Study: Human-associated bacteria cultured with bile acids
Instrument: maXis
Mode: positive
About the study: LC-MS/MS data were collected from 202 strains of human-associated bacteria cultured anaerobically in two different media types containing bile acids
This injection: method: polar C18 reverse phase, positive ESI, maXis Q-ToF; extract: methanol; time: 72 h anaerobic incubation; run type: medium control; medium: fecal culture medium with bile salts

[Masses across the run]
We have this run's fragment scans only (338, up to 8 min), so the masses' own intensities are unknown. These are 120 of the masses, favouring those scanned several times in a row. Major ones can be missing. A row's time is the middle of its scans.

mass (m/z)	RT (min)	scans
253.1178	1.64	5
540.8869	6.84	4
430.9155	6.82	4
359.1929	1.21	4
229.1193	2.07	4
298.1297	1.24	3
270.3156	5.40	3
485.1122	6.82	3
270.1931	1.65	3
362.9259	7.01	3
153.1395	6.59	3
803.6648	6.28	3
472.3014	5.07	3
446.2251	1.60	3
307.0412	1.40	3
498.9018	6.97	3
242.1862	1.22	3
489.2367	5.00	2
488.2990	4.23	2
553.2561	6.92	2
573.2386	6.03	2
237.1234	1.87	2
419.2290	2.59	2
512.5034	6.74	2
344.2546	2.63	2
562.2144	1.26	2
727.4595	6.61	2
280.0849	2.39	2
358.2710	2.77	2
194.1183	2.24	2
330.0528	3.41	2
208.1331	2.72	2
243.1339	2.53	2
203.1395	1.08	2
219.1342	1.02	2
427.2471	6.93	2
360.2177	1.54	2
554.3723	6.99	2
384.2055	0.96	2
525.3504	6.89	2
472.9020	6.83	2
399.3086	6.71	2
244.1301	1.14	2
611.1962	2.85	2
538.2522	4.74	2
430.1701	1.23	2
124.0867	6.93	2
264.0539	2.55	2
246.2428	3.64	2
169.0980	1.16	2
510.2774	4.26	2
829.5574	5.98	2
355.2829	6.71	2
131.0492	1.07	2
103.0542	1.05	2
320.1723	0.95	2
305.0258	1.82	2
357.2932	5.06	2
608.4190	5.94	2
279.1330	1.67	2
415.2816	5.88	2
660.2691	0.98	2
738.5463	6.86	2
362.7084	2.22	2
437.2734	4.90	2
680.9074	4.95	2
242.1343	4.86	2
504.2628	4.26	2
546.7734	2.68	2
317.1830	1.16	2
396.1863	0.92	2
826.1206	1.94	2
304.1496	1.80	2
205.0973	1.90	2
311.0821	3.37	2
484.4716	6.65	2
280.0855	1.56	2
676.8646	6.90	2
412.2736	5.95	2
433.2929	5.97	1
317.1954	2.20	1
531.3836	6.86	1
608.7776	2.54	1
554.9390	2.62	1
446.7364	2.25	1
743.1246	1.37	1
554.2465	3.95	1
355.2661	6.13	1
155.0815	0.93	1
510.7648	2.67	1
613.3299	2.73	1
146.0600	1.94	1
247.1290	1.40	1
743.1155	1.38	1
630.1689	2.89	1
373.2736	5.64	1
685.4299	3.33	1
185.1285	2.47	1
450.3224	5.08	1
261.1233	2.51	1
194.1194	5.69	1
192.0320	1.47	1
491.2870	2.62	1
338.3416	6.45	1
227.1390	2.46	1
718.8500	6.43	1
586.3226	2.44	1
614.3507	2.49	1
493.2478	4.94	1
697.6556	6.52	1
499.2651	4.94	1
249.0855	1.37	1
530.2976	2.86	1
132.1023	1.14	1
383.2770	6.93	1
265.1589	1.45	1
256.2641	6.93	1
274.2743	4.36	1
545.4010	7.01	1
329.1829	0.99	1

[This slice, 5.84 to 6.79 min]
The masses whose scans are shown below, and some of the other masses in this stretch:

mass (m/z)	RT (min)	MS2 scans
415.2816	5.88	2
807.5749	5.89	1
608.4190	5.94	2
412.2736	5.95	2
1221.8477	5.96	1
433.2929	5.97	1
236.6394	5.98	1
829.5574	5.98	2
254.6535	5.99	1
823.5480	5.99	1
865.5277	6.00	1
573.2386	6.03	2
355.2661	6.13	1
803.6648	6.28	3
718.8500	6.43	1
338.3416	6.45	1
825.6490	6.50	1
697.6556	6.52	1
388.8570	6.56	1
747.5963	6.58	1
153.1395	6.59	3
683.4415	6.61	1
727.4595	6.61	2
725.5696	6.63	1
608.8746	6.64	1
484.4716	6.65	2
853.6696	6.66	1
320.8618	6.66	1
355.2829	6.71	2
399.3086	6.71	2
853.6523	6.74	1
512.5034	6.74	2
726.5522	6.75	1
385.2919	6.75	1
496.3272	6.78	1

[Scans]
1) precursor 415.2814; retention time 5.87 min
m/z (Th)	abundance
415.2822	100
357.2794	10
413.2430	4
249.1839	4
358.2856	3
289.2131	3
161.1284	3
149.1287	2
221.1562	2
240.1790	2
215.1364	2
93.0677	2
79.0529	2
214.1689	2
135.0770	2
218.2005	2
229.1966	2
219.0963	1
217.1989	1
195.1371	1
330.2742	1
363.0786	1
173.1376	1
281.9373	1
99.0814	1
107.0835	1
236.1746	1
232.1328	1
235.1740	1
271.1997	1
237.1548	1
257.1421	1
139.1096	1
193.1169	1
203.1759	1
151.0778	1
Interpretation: Ion formula C24H40NaO4+; adduct and structure open. May be an in-source fragment.

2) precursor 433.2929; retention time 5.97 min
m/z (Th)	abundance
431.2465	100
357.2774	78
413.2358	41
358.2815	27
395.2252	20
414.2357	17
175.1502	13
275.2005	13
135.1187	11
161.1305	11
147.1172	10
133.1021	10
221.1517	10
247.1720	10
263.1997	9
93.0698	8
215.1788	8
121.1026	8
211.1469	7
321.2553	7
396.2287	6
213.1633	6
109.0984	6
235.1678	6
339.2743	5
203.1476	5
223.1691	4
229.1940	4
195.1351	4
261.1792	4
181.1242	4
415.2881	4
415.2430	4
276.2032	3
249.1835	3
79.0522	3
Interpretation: Ion formula C24H42NaO5+; adduct and structure open. Another ion of the same compound would help confirm this. Some main peaks are unassigned, so the spectrum may be mixed.

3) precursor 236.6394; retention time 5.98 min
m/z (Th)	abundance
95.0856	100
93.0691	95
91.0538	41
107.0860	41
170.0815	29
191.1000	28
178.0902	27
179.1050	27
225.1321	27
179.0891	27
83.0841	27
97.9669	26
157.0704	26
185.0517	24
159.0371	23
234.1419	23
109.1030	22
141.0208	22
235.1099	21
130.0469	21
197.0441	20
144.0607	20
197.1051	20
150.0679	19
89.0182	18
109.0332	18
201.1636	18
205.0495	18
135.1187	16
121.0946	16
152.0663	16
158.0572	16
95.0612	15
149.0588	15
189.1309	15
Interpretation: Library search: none. Formula: undetermined.

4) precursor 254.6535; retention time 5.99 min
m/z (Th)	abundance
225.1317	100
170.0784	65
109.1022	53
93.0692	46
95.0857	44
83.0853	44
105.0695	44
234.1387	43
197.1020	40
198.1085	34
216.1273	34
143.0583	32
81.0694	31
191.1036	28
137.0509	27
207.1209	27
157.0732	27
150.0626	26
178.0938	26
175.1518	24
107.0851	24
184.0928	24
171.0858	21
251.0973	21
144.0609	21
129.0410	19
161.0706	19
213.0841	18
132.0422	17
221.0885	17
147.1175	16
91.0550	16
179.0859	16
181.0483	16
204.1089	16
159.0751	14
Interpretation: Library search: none. Formula: undetermined.

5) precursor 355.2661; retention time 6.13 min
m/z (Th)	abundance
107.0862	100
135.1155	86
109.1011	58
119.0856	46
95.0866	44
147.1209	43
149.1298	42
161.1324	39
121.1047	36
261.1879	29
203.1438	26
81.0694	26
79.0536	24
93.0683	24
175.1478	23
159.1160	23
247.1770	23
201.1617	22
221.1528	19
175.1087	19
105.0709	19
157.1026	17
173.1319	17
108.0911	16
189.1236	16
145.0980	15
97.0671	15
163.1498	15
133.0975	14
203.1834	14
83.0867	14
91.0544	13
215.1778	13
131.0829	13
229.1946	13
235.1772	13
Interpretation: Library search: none. Formula: undetermined. Low-mass fragments fit 119.0856 C9H11+, 109.1011 C8H13+, 107.0862 C8H11+, 91.0544 C7H7+, 81.0694 C6H9+, 79.0536 C6H7+.

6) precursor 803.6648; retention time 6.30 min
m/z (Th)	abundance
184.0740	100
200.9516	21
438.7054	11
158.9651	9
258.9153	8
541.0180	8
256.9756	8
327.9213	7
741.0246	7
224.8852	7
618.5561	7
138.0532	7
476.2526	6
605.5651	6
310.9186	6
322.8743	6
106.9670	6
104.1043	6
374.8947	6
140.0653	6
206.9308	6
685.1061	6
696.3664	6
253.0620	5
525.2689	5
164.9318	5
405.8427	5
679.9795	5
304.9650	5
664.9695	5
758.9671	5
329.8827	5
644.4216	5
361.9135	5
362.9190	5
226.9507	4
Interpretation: Probably SM 40:1;O3, C45H91N2O7P, as [M+H]+. Confidence 0.76.
Annotated peaks:
  m/z 184.0740 C5H15NO4P+
  m/z 618.5561 C36H77NO4P+ (loss of C9H15NO3)

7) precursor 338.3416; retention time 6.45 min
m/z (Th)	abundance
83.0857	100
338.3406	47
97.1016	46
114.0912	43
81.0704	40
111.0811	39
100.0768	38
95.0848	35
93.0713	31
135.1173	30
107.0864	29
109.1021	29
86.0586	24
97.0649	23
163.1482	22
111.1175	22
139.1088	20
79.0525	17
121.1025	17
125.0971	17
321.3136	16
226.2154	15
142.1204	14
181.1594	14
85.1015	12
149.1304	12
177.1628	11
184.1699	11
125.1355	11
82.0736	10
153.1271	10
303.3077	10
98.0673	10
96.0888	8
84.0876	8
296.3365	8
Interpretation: Ion C22H44NO+, likely [M+H]+ of C22H43NO; structure open. Confidence 0.92. Likely class: Fatty Acyls.
Annotated peaks:
  m/z 81.0704 C6H9+
  m/z 83.0857 C6H11+
  m/z 85.1015 C6H13+
  m/z 95.0848 C7H11+
  m/z 97.0649 C6H9O+
  m/z 97.1016 C7H13+
  m/z 107.0864 C8H11+
  m/z 109.1021 C8H13+
  m/z 111.0811 C7H11O+
  m/z 111.1175 C8H15+
  m/z 114.0912 C6H12NO+
  m/z 135.1173 C10H15+
  m/z 153.1271 C10H17O+ (loss of C12H27N)
  m/z 163.1482 C12H19+
  m/z 177.1628 C13H21+
  m/z 181.1594 C12H21O+ (loss of C10H23N)
  m/z 184.1699 C11H22NO+ (loss of C11H22)
  m/z 226.2154 C14H28NO+ (loss of C8H16)
  m/z 321.3136 C22H41O+ (loss of NH3)
  m/z 338.3406 precursor

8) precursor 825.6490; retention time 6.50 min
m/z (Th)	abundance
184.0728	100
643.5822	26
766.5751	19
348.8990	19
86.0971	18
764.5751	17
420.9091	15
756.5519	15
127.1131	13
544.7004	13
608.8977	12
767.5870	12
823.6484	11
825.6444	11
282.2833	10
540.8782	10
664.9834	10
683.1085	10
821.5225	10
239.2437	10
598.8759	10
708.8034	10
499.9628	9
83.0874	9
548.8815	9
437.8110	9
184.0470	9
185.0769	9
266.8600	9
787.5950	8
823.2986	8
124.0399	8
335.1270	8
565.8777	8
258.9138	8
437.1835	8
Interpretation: Tentative composition C47H90N2O7P+.
Annotated peaks:
  m/z 86.0971 C5H12N+
  m/z 124.0399 C6H6NO2+
  m/z 184.0728 C5H15NO4P+
  m/z 764.5751 C45H81O7P+•
  m/z 766.5751 C44H81NO7P+ (loss of C3H9N)
  m/z 825.6444 precursor

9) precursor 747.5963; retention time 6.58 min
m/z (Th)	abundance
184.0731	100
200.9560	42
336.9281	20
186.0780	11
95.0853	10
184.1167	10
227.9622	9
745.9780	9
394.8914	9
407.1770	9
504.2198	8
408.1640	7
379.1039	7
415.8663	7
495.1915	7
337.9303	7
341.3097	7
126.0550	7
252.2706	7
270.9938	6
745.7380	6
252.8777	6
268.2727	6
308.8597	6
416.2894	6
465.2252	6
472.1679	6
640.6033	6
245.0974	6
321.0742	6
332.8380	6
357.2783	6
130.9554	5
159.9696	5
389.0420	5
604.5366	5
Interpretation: Tentatively the lipid SM 36:1;O3 (C41H83N2O7P, [M+H]+). This scan alone may not settle the call. Confidence 0.67.
Annotated peaks:
  m/z 95.0853 C7H11+
  m/z 126.0550 C6H8NO2+
  m/z 184.0731 C5H15NO4P+
  m/z 357.2783 C24H37O2+

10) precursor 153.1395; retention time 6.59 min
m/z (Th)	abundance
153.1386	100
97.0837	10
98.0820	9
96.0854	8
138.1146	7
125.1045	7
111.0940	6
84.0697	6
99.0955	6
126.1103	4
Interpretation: Tentative composition C9H17N2+.

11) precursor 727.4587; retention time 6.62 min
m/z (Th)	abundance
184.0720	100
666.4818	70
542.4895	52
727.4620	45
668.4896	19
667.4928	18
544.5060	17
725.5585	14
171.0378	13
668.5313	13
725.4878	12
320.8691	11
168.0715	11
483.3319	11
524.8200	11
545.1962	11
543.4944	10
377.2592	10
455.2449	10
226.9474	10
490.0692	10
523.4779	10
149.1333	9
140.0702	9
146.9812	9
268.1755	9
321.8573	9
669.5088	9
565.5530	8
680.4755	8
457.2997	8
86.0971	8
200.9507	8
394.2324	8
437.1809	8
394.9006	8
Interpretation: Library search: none. Formula: undetermined. Low-mass fragments fit 149.1333 C11H17+, 86.0971 C5H12N+.

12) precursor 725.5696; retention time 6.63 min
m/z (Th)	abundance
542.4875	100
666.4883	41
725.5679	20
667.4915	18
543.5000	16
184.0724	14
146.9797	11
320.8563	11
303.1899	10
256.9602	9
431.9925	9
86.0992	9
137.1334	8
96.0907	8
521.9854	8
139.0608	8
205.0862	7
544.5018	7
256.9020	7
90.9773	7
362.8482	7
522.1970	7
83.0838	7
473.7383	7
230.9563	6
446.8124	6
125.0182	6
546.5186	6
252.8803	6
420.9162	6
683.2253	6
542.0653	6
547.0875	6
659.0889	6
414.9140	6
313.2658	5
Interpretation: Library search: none. Tentative formulas, best first: C46H77O6+ 0.24. Low-mass fragments fit 137.1334 C10H17+.

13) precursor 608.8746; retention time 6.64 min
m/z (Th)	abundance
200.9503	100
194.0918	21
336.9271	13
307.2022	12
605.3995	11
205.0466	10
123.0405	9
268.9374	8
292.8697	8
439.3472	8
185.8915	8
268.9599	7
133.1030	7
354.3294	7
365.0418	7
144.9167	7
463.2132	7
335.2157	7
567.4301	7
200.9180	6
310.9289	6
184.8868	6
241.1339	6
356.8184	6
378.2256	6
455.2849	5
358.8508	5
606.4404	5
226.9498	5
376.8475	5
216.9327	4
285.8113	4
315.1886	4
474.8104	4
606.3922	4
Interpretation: Reads as inorganic or metal-containing ion. This scan alone may not settle the call. Confidence 0.70.

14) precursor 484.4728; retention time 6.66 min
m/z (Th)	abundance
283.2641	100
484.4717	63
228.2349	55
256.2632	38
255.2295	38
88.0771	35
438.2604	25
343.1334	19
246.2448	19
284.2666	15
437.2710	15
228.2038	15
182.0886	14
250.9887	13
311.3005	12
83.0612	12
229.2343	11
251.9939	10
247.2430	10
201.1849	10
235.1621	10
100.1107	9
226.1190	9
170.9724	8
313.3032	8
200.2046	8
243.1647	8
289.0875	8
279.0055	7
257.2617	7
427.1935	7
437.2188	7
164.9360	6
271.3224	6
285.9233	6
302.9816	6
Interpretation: Ion formula C30H62NO3+; adduct and structure open.

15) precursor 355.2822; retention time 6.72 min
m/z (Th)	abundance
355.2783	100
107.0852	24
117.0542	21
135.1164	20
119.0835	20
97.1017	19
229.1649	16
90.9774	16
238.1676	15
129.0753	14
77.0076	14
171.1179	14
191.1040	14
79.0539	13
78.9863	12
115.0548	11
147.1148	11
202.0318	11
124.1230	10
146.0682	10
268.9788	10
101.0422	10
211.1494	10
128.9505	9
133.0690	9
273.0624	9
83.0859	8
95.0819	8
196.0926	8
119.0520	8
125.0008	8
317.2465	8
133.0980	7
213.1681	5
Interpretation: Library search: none. Tentative formulas, best first: C21H39O4+ 0.12. Low-mass fragments fit 135.1164 C10H15+, 117.0542 C5H9O3+, 115.0548 C9H7+, 107.0852 C8H11+, 97.1017 C7H13+, 83.0859 C6H11+, 79.0539 C6H7+.

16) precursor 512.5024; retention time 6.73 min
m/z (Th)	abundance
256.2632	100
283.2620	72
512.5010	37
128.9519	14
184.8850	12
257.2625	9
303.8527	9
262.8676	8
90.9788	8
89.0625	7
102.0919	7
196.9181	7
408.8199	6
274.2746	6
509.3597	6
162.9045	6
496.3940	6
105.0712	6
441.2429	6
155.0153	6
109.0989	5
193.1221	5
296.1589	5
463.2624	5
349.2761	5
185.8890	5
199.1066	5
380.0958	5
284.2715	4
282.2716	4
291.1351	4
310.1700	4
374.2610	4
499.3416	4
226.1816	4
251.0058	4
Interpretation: Tentative composition C32H66NO3+. Confidence 0.80.
Annotated peaks:
  m/z 102.0919 C5H12NO+
  m/z 256.2632 C16H34NO+
  m/z 274.2746 C16H36NO2+
  m/z 283.2620 C18H35O2+
  m/z 512.5010 precursor

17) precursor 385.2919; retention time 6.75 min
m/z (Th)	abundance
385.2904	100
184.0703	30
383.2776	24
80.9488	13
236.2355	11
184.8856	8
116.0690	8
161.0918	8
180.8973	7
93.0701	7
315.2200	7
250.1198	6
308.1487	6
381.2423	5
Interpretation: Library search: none. Formula: undetermined. Low-mass fragments fit 161.0918 C6H13N2O3+, 93.0701 C7H9+.

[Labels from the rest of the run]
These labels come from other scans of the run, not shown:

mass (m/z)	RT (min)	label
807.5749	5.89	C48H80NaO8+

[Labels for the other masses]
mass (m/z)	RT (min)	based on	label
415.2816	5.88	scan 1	probably C24H40NaO4+
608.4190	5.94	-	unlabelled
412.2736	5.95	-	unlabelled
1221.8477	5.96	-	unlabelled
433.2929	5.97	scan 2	probably C24H42NaO5+ (the spectrum may be mixed)
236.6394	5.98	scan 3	unlabelled
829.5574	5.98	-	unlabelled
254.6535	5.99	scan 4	unlabelled
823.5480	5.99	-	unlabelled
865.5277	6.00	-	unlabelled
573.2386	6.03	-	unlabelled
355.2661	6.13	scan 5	unlabelled
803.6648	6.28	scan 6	likely SM 40:1;O3, C45H91N2O7P [M+H]+
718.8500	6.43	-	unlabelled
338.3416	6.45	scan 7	probably C22H43NO [M+H]+
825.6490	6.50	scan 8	tentatively C47H90N2O7P+
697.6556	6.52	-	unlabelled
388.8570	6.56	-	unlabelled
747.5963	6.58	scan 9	tentatively SM 36:1;O3, C41H83N2O7P [M+H]+
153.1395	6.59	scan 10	tentatively C9H17N2+
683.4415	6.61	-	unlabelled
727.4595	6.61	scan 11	unlabelled
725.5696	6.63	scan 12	unlabelled
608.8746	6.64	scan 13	probably an inorganic or metal-containing ion
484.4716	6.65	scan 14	probably C30H62NO3+
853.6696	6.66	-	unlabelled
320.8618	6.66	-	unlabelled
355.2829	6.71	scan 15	unlabelled
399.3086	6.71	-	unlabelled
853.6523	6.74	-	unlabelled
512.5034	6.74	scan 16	tentatively C32H66NO3+
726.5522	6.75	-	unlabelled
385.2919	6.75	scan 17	unlabelled
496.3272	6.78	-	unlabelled